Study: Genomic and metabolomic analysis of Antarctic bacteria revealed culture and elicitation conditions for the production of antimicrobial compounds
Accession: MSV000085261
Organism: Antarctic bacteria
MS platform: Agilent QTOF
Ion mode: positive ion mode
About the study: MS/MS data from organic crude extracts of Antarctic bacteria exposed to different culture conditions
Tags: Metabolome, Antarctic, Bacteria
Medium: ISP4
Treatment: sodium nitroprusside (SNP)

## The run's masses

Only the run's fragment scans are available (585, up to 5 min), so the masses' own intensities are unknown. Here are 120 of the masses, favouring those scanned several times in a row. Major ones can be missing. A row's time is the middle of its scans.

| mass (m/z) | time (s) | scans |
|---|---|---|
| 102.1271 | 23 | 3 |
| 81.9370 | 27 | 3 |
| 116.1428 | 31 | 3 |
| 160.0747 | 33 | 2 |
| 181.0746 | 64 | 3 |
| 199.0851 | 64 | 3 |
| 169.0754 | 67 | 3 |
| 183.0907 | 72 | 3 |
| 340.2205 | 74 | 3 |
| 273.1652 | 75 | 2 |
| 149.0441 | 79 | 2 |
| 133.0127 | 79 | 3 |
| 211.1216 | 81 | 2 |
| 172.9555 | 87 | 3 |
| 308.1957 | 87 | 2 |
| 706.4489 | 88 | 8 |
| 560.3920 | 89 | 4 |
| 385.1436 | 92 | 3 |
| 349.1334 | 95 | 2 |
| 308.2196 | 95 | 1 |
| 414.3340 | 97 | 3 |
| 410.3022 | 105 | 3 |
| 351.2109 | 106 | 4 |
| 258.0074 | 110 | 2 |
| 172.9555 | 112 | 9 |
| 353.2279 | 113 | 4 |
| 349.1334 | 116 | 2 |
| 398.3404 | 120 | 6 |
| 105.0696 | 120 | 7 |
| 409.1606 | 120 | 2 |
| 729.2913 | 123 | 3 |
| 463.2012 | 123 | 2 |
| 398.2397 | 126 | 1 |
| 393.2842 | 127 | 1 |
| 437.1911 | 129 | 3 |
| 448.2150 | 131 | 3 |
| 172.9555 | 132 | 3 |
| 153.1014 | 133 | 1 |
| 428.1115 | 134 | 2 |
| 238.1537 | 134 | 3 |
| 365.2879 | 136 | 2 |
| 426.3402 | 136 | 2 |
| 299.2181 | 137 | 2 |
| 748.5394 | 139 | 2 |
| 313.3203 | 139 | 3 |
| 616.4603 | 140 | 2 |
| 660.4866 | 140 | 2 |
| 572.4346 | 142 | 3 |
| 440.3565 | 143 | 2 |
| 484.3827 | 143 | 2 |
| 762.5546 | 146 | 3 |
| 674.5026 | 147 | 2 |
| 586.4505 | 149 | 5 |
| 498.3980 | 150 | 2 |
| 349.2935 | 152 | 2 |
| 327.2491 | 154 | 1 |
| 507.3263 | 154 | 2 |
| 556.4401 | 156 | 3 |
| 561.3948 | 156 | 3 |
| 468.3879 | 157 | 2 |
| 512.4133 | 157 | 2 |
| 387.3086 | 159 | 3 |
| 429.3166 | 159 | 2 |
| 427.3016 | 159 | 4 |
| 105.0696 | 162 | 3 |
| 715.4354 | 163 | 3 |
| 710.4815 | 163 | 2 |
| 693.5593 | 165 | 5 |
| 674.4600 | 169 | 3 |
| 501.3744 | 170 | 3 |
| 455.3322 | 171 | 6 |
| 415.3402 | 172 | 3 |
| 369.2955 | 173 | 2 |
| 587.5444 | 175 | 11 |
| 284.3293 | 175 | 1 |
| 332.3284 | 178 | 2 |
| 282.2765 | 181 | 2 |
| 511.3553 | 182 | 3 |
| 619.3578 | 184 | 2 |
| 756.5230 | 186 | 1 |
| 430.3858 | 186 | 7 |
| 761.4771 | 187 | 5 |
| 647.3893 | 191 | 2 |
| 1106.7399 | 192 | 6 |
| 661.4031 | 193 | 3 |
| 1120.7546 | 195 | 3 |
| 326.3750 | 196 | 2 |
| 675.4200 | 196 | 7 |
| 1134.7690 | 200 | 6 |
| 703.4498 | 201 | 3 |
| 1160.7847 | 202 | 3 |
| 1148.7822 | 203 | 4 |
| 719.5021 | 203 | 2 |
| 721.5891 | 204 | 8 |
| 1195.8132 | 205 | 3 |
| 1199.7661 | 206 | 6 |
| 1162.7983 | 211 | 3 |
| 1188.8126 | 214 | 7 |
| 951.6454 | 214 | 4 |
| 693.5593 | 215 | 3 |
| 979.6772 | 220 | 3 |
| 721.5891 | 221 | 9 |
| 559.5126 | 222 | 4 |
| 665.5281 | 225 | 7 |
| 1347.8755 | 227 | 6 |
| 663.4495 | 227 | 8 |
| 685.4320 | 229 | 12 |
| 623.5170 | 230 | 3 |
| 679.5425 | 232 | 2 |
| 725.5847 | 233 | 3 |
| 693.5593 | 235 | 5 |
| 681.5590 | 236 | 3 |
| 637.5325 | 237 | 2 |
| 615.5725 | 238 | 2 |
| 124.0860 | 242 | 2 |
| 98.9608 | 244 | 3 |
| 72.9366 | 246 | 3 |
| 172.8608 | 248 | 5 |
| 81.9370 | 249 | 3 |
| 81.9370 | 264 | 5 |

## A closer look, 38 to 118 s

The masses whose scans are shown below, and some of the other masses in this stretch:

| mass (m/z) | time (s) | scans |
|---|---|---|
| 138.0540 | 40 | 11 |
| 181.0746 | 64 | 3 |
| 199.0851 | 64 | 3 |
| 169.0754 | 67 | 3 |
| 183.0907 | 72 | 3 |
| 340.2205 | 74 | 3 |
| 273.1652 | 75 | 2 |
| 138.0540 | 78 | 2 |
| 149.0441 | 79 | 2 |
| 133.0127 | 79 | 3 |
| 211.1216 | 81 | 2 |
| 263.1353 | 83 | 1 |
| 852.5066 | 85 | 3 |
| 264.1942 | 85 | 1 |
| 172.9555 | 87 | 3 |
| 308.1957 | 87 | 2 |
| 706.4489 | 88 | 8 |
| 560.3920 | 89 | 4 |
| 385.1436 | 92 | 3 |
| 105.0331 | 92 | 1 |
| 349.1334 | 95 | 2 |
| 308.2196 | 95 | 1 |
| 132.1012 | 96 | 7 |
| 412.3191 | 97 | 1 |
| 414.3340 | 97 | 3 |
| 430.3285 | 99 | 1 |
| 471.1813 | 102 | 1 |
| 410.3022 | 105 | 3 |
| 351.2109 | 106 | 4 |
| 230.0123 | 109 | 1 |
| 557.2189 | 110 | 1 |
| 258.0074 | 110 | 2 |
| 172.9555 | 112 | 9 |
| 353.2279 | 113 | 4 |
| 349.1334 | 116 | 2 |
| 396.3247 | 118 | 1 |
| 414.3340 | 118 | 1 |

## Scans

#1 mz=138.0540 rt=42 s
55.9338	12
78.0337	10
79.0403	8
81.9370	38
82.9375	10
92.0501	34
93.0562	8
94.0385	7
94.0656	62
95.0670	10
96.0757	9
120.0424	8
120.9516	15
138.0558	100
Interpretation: Ion formula C7H8NO2+; adduct and structure open.
Peak assignments: 78.0337 C5H4N+ loss of C2H4O2; 92.0501 C6H6N+ loss of CH2O2; 94.0656 C6H8N+ loss of CO2; 120.0424 C7H6NO+ loss of H2O; 138.0558 C7H8NO2+ precursor

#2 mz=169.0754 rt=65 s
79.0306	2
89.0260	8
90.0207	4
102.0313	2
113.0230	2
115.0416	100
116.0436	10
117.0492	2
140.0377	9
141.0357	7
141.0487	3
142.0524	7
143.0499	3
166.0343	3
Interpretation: Ion C11H9N2+, likely [M+H]+ of C11H8N2; structure open.
Possible structures for C11H8N2 [M+H]+ (probability): Norharman, c1ccc2c(c1)[nH]c1cnccc12 (37%); 5-Carboline, c1ccc2c(c1)[nH]c1ccncc12 (5%); Carboline, c1ccc2c(c1)[nH]c1ncccc12 (4%); N#CC1C2=CC=NC2=CC2=CCC21 (3%); not listed (51%)

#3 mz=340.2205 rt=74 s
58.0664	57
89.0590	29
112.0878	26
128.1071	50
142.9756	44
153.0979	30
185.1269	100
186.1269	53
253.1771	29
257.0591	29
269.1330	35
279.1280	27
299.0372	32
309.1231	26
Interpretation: Small ions: 89.0590 C4H9O2+, 58.0664 C3H8N+. No formula scored well. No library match.

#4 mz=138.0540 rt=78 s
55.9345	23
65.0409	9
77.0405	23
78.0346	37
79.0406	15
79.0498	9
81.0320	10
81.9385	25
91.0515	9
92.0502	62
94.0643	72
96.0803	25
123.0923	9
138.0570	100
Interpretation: Losses from the precursor: CO2 to 94.0643. Formula candidates: C7H8NO2+ 0.93. Top candidate: [M+H]+ of C7H7NO2. Assuming C7H8NO2+: fragments: 94.0643 C6H8N+, 92.0502 C6H6N+, 81.0320 C5H5O+, 78.0346 C5H4N+. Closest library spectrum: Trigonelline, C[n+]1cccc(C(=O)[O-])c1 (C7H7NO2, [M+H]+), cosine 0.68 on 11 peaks; too weak to name it.

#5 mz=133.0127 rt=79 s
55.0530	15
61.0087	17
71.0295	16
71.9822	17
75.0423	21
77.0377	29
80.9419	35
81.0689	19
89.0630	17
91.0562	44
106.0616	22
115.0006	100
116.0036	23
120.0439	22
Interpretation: Small ions: 115.0006 C4H3O4+. No formula scored well. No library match.

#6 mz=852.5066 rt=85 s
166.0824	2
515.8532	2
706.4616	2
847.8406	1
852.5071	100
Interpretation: Tentative composition C44H71N5NaO10+.

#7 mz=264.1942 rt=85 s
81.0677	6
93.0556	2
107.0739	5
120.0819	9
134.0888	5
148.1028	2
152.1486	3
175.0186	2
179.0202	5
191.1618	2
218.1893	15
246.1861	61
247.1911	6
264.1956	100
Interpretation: Tentatively 10-(6-methyl-2-pyridinyl)decanoic acid, Cc1cccc(CCCCCCCCCC(=O)O)n1 (C16H25NO2, [M+H]+).
Peak assignments: 120.0819 C8H10N+ loss of C8H16O2; 218.1893 C15H24N+ loss of CH2O2; 246.1861 C16H24NO+ loss of H2O; 264.1956 C16H26NO2+ precursor
Possible structures for C16H25NO2 [M+H]+ (probability): 10-(6-methyl-2-pyridinyl)decanoic acid, Cc1cccc(CCCCCCCCCC(=O)O)n1 (52%); not listed (48%)

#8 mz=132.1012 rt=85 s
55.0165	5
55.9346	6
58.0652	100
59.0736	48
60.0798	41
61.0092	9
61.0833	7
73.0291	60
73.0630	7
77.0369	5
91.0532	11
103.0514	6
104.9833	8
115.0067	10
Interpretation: Ion C6H14NO2+, likely [M+H]+ of C6H13NO2; structure open.
Peak assignments: 55.0165 C3H3O+; 58.0652 C3H8N+ loss of C3H6O2; 60.0798 C3H10N+ loss of C3H4O2; 73.0291 C3H5O2+ loss of C3H9N; 73.0630 C4H9O+ loss of C2H5NO
Possible structures for C6H13NO2 [M+H]+ (probability): Beta-alanine betaine, C[N+](C)(C)CCC(=O)[O-] (54%); not listed (46%)

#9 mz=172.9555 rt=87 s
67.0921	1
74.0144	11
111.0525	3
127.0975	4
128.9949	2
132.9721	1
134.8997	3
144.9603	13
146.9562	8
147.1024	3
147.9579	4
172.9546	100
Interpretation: Tentative composition C7H3Cl2O+. May be an in-source fragment.

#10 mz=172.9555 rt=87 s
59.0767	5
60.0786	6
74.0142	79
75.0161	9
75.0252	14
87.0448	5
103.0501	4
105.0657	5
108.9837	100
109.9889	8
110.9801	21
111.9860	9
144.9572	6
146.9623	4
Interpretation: Tentative composition C7H3Cl2O+. May be an in-source fragment.

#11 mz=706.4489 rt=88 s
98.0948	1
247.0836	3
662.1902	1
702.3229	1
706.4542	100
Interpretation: Tentative composition C39H64NO10+. This scan alone may not settle the call.
Peak assignments: 98.0948 C6H12N+; 706.4542 C39H64NO10+ precursor
Possible structures for C39H63NO10 [M+H]+ (probability): beta-Chaconine, CC1CCC2C(C)C3C(CC4C5CC=C6CC(OC7OC(CO)C(O)C(O)C7OC7OC(C)C(O)C(O)C7O)CCC6(C)C5CCC43C)N2C1 (26%); beta2-Chaconine, CC1CCC2C(C)C3C(CC4C5CC=C6CC(OC7OC(CO)C(OC8OC(C)C(O)C(O)C8O)C(O)C7O)CCC6(C)C5CCC43C)N2C1 (9%); not listed (65%)

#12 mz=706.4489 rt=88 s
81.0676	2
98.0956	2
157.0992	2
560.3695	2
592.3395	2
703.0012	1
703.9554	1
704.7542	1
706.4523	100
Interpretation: Tentative composition C39H64NO10+. This scan alone may not settle the call.
Peak assignments: 98.0956 C6H12N+; 157.0992 C12H13+; 560.3695 C36H50NO4+; 706.4523 C39H64NO10+ precursor
Possible structures for C39H63NO10 [M+H]+ (probability): beta-Chaconine, CC1CCC2C(C)C3C(CC4C5CC=C6CC(OC7OC(CO)C(O)C(O)C7OC7OC(C)C(O)C(O)C7O)CCC6(C)C5CCC43C)N2C1 (26%); beta2-Chaconine, CC1CCC2C(C)C3C(CC4C5CC=C6CC(OC7OC(CO)C(OC8OC(C)C(O)C(O)C8O)C(O)C7O)CCC6(C)C5CCC43C)N2C1 (9%); not listed (65%)

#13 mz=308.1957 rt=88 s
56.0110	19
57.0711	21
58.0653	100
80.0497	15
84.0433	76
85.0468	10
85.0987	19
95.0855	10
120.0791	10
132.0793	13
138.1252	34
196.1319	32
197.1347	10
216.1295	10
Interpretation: Ion C16H26N3O3+, likely [M+H]+ of C16H25N3O3; structure open.
Peak assignments: 57.0711 C4H9+; 58.0653 C3H8N+; 80.0497 C5H6N+; 84.0433 C4H6NO+; 95.0855 C7H11+; 120.0791 C8H10N+ loss of C8H16N2O3; 132.0793 C9H10N+ loss of C7H16N2O3; 196.1319 C11H18NO2+ loss of C5H8N2O

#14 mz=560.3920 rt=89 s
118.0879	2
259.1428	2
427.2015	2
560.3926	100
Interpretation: Tentative composition C33H54NO6+. This scan alone may not settle the call.

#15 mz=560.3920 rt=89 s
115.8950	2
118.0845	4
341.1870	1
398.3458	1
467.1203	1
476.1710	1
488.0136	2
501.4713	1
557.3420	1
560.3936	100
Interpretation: Ion formula C33H54NO6+; adduct and structure open. This scan alone may not settle the call.

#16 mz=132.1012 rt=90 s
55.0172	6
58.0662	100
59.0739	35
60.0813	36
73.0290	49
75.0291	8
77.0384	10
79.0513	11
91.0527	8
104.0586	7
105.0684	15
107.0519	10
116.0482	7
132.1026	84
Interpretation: Ion formula C6H14NO2+; adduct and structure open. This scan alone may not settle the call.
Peak assignments: 55.0172 C3H3O+; 58.0662 C3H8N+ loss of C3H6O2; 60.0813 C3H10N+ loss of C3H4O2; 73.0290 C3H5O2+ loss of C3H9N; 132.1026 C6H14NO2+ precursor
Possible structures (probability): (2-hydroxy-3-oxopropyl)-trimethylazanium, C[N+](C)(C)CC(O)C=O as [M]+ (17%); Beta-alanine betaine, C[N+](C)(C)CCC(=O)[O-] as [M+H]+ (13%); not listed (70%)

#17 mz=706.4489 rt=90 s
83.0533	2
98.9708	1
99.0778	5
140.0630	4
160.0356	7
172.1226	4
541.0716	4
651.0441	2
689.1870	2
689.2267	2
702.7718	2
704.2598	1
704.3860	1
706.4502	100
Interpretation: Tentative composition C39H64NO10+. This scan alone may not settle the call.

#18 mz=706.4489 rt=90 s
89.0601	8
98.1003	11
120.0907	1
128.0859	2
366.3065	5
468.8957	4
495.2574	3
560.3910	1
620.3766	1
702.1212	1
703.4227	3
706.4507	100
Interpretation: Tentative composition C39H64NO10+. This scan alone may not settle the call.

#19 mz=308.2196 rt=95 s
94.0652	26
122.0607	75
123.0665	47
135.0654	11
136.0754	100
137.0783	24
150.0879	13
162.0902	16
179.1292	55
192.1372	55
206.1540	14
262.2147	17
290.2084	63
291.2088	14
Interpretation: Ion C18H30NO3+, likely [M+H]+ of C18H29NO3; structure open. Class: Pyridines and derivatives.
Peak assignments: 94.0652 C6H8N+; 122.0607 C7H8NO+ loss of C11H22O2; 136.0754 C8H10NO+ loss of C10H20O2; 162.0902 C10H12NO+ loss of C8H18O2; 192.1372 C12H18NO+ loss of C6H12O2; 206.1540 C13H20NO+ loss of C5H10O2; 262.2147 C17H28NO+ loss of CH2O2; 290.2084 C18H28NO2+ loss of H2O
Possible structures for C18H29NO3 [M+H]+ (probability): 1-hydroxy-12-(5-hydroxy-6-methylpyridin-2-yl)dodecan-6-one, Cc1nc(CCCCCCC(=O)CCCCCO)ccc1O (25%); Cc1ccc(O)c(CCCCCCCCCCCC(=O)O)n1 (in silico) (5%); not listed (70%)

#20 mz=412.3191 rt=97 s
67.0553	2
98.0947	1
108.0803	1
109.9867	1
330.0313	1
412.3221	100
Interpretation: Tentative composition C27H42NO2+.
Peak assignments: 67.0553 C5H7+; 98.0947 C6H12N+; 108.0803 C7H10N+; 412.3221 C27H42NO2+ precursor
Possible structures for C27H41NO2 [M+H]+ (probability): Ebeinone, CC1CCC2C(C)C3=C(CN2C1)C1CC2C(CC(=O)C4CC(O)CCC42C)C1CC3 (10%); not listed (90%)

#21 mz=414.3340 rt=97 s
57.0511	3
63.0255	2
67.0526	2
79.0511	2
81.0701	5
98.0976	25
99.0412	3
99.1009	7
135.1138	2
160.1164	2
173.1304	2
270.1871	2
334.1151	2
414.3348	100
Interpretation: Tentative composition C27H44NO2+.
Peak assignments: 67.0526 C5H7+; 81.0701 C6H9+; 98.0976 C6H12N+; 173.1304 C13H17+; 270.1871 C18H24NO+ loss of C9H20O; 414.3348 C27H44NO2+ precursor
Possible structures for C27H43NO2 [M+H]+ (probability): Ebeiedinone, CC1CCC2C(C)C3CCC4C(CC5C4CC(=O)C4CC(O)CCC45C)C3CN2C1 (19%); Ziebeimine, CC1CCC2C(C)C3=C(CN2C1)C1CC2C(CC(O)C4CC(O)CCC42C)C1CC3 (15%); CC1CCC2C(C)C3C(CC4C5CC=C6CC(O)CCC6(C)C5CCC43C)ON2C1 (7%); not listed (59%)

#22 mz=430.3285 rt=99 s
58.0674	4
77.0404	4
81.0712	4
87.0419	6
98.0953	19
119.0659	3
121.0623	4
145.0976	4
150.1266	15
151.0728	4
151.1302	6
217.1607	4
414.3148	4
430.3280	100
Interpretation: Tentative composition C27H44NO3+. This scan alone may not settle the call.

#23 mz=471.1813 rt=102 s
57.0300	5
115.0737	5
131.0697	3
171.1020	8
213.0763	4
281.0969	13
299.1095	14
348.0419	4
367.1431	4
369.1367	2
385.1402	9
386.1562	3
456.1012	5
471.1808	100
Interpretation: Likely CC(O)CC(=O)OC(C)CC(=O)OC(C)CC(=O)OC(C)CC(=O)OC(C)CC(=O)O (C20H32O11, [M+Na]+). This scan alone may not settle the call.
Peak assignments: 115.0737 C6H11O2+; 131.0697 C6H11O3+ from *C(C)OC(=O)CC(C)O; 171.1020 C9H15O3+; 213.0763 C10H13O5+; 281.0969 C12H18NaO6+ loss of C8H14O5; 471.1808 C20H32NaO11+ precursor
Possible structures for C20H32O11 [M+Na]+ (probability): CC(O)CC(=O)OC(C)CC(=O)OC(C)CC(=O)OC(C)CC(=O)OC(C)CC(=O)O (73%); not listed (27%)

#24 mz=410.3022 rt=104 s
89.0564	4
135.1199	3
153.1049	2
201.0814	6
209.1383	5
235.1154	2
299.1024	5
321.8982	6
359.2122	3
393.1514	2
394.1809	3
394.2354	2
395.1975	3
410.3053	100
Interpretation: Ion formula C27H40NO2+; adduct and structure open. This scan alone may not settle the call.

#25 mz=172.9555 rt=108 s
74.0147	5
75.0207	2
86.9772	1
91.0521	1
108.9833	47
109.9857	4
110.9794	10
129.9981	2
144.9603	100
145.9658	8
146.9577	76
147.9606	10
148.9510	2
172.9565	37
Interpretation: Tentative composition C7H3Cl2O+. May be an in-source fragment.
Peak assignments: 144.9603 C6H3Cl2+ loss of CO; 172.9565 C7H3Cl2O+ precursor

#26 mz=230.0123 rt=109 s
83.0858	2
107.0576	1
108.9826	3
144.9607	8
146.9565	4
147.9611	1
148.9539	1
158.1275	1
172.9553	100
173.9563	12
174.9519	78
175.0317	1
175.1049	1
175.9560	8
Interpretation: Tentative composition C10H10Cl2NO+.
Peak assignments: 144.9607 C6H3Cl2+ loss of C4H7NO; 172.9553 C7H3Cl2O+ loss of C3H7N

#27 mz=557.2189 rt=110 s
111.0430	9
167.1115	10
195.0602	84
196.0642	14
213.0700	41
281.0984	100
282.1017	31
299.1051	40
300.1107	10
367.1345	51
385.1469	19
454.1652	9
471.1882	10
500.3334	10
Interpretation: Likely CC(O)CC(=O)OC(C)CC(=O)OC(C)CC(=O)OC(C)CC(=O)OC(C)CC(=O)OC(C)CC(=O)O (C24H38O13, [M+Na]+).
Peak assignments: 111.0430 C6H7O2+; 195.0602 C8H12NaO4+; 213.0700 C17H9+; 471.1882 C22H31O11+
Possible structures for C24H38O13 [M+Na]+ (probability): CC(O)CC(=O)OC(C)CC(=O)OC(C)CC(=O)OC(C)CC(=O)OC(C)CC(=O)OC(C)CC(=O)O (76%); not listed (24%)

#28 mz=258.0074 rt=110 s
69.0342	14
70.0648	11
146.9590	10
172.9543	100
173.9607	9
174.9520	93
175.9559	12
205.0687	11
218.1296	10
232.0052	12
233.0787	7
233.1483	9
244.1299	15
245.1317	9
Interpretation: Tentative composition C11H10Cl2NO2+. Much of the strong signal is not assigned to this ion.

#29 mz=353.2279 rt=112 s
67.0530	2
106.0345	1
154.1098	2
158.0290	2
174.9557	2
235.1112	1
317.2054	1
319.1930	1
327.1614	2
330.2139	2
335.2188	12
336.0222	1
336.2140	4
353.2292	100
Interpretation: Tentative composition C18H34NaO5+. This scan alone may not settle the call.

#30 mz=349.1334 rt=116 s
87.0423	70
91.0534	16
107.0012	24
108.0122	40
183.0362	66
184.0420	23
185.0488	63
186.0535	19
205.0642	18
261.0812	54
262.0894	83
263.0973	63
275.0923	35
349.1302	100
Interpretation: Ion formula C22H22O2P+; adduct and structure open.

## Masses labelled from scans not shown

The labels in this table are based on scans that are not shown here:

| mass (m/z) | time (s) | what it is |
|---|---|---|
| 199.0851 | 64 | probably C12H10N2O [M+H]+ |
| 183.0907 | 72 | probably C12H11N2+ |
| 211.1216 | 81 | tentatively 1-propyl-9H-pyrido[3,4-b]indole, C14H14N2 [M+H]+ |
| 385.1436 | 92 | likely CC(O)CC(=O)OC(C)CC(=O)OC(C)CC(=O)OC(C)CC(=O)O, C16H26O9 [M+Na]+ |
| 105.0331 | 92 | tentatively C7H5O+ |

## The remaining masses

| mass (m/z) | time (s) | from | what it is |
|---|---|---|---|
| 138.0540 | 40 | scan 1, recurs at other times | C7H8NO2+ (perhaps background, or a peak's tail) |
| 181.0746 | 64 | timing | probably [M+H-H2O]+ of the molecule that gives 199.0851 (C12H10N2O) |
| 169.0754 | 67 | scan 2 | probably C11H8N2 [M+H]+ |
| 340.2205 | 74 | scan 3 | unlabelled |
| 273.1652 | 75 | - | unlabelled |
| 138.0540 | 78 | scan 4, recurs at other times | unlabelled (perhaps background, or a peak's tail) |
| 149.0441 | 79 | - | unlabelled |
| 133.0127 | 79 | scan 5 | unlabelled |
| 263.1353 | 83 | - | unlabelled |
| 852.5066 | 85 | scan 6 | tentatively C44H71N5NaO10+ |
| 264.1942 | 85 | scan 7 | tentatively 10-(6-methyl-2-pyridinyl)decanoic acid, C16H25NO2 [M+H]+ |
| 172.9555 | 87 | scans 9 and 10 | tentatively C7H3Cl2O+ |
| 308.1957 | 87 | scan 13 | probably C16H25N3O3 [M+H]+ |
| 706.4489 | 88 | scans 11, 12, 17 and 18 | tentatively C39H64NO10+ |
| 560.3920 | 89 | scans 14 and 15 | tentatively C33H54NO6+ |
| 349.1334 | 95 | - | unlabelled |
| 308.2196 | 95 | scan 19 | probably C18H29NO3 [M+H]+ |
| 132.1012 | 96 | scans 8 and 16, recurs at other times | probably C6H13NO2 [M+H]+ (perhaps background, or a peak's tail) |
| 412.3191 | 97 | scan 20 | tentatively C27H42NO2+ |
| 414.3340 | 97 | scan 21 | tentatively C27H44NO2+ |
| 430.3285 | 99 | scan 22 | tentatively C27H44NO3+ |
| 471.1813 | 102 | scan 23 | likely CC(O)CC(=O)OC(C)CC(=O)OC(C)CC(=O)OC(C)CC(=O)OC(C)CC(=O)O, C20H32O11 [M+Na]+ |
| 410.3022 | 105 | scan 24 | probably C27H40NO2+ |
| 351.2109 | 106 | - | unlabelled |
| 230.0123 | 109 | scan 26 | tentatively C10H10Cl2NO+ |
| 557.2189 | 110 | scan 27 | likely CC(O)CC(=O)OC(C)CC(=O)OC(C)CC(=O)OC(C)CC(=O)OC(C)CC(=O)OC(C)CC(=O)O, C24H38O13 [M+Na]+, usually a lab contaminant |
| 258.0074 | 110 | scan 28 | tentatively C11H10Cl2NO2+ (the spectrum may be mixed) |
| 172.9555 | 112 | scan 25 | tentatively C7H3Cl2O+ |
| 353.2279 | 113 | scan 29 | tentatively C18H34NaO5+ |
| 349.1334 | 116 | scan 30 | C22H22O2P+ |
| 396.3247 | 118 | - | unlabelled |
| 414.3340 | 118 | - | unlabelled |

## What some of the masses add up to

- At 64 s, 2 masses probably come from one molecule, C12H10N2O: 199.0851 [M+H]+ and 181.0746 [M+H-H2O]+.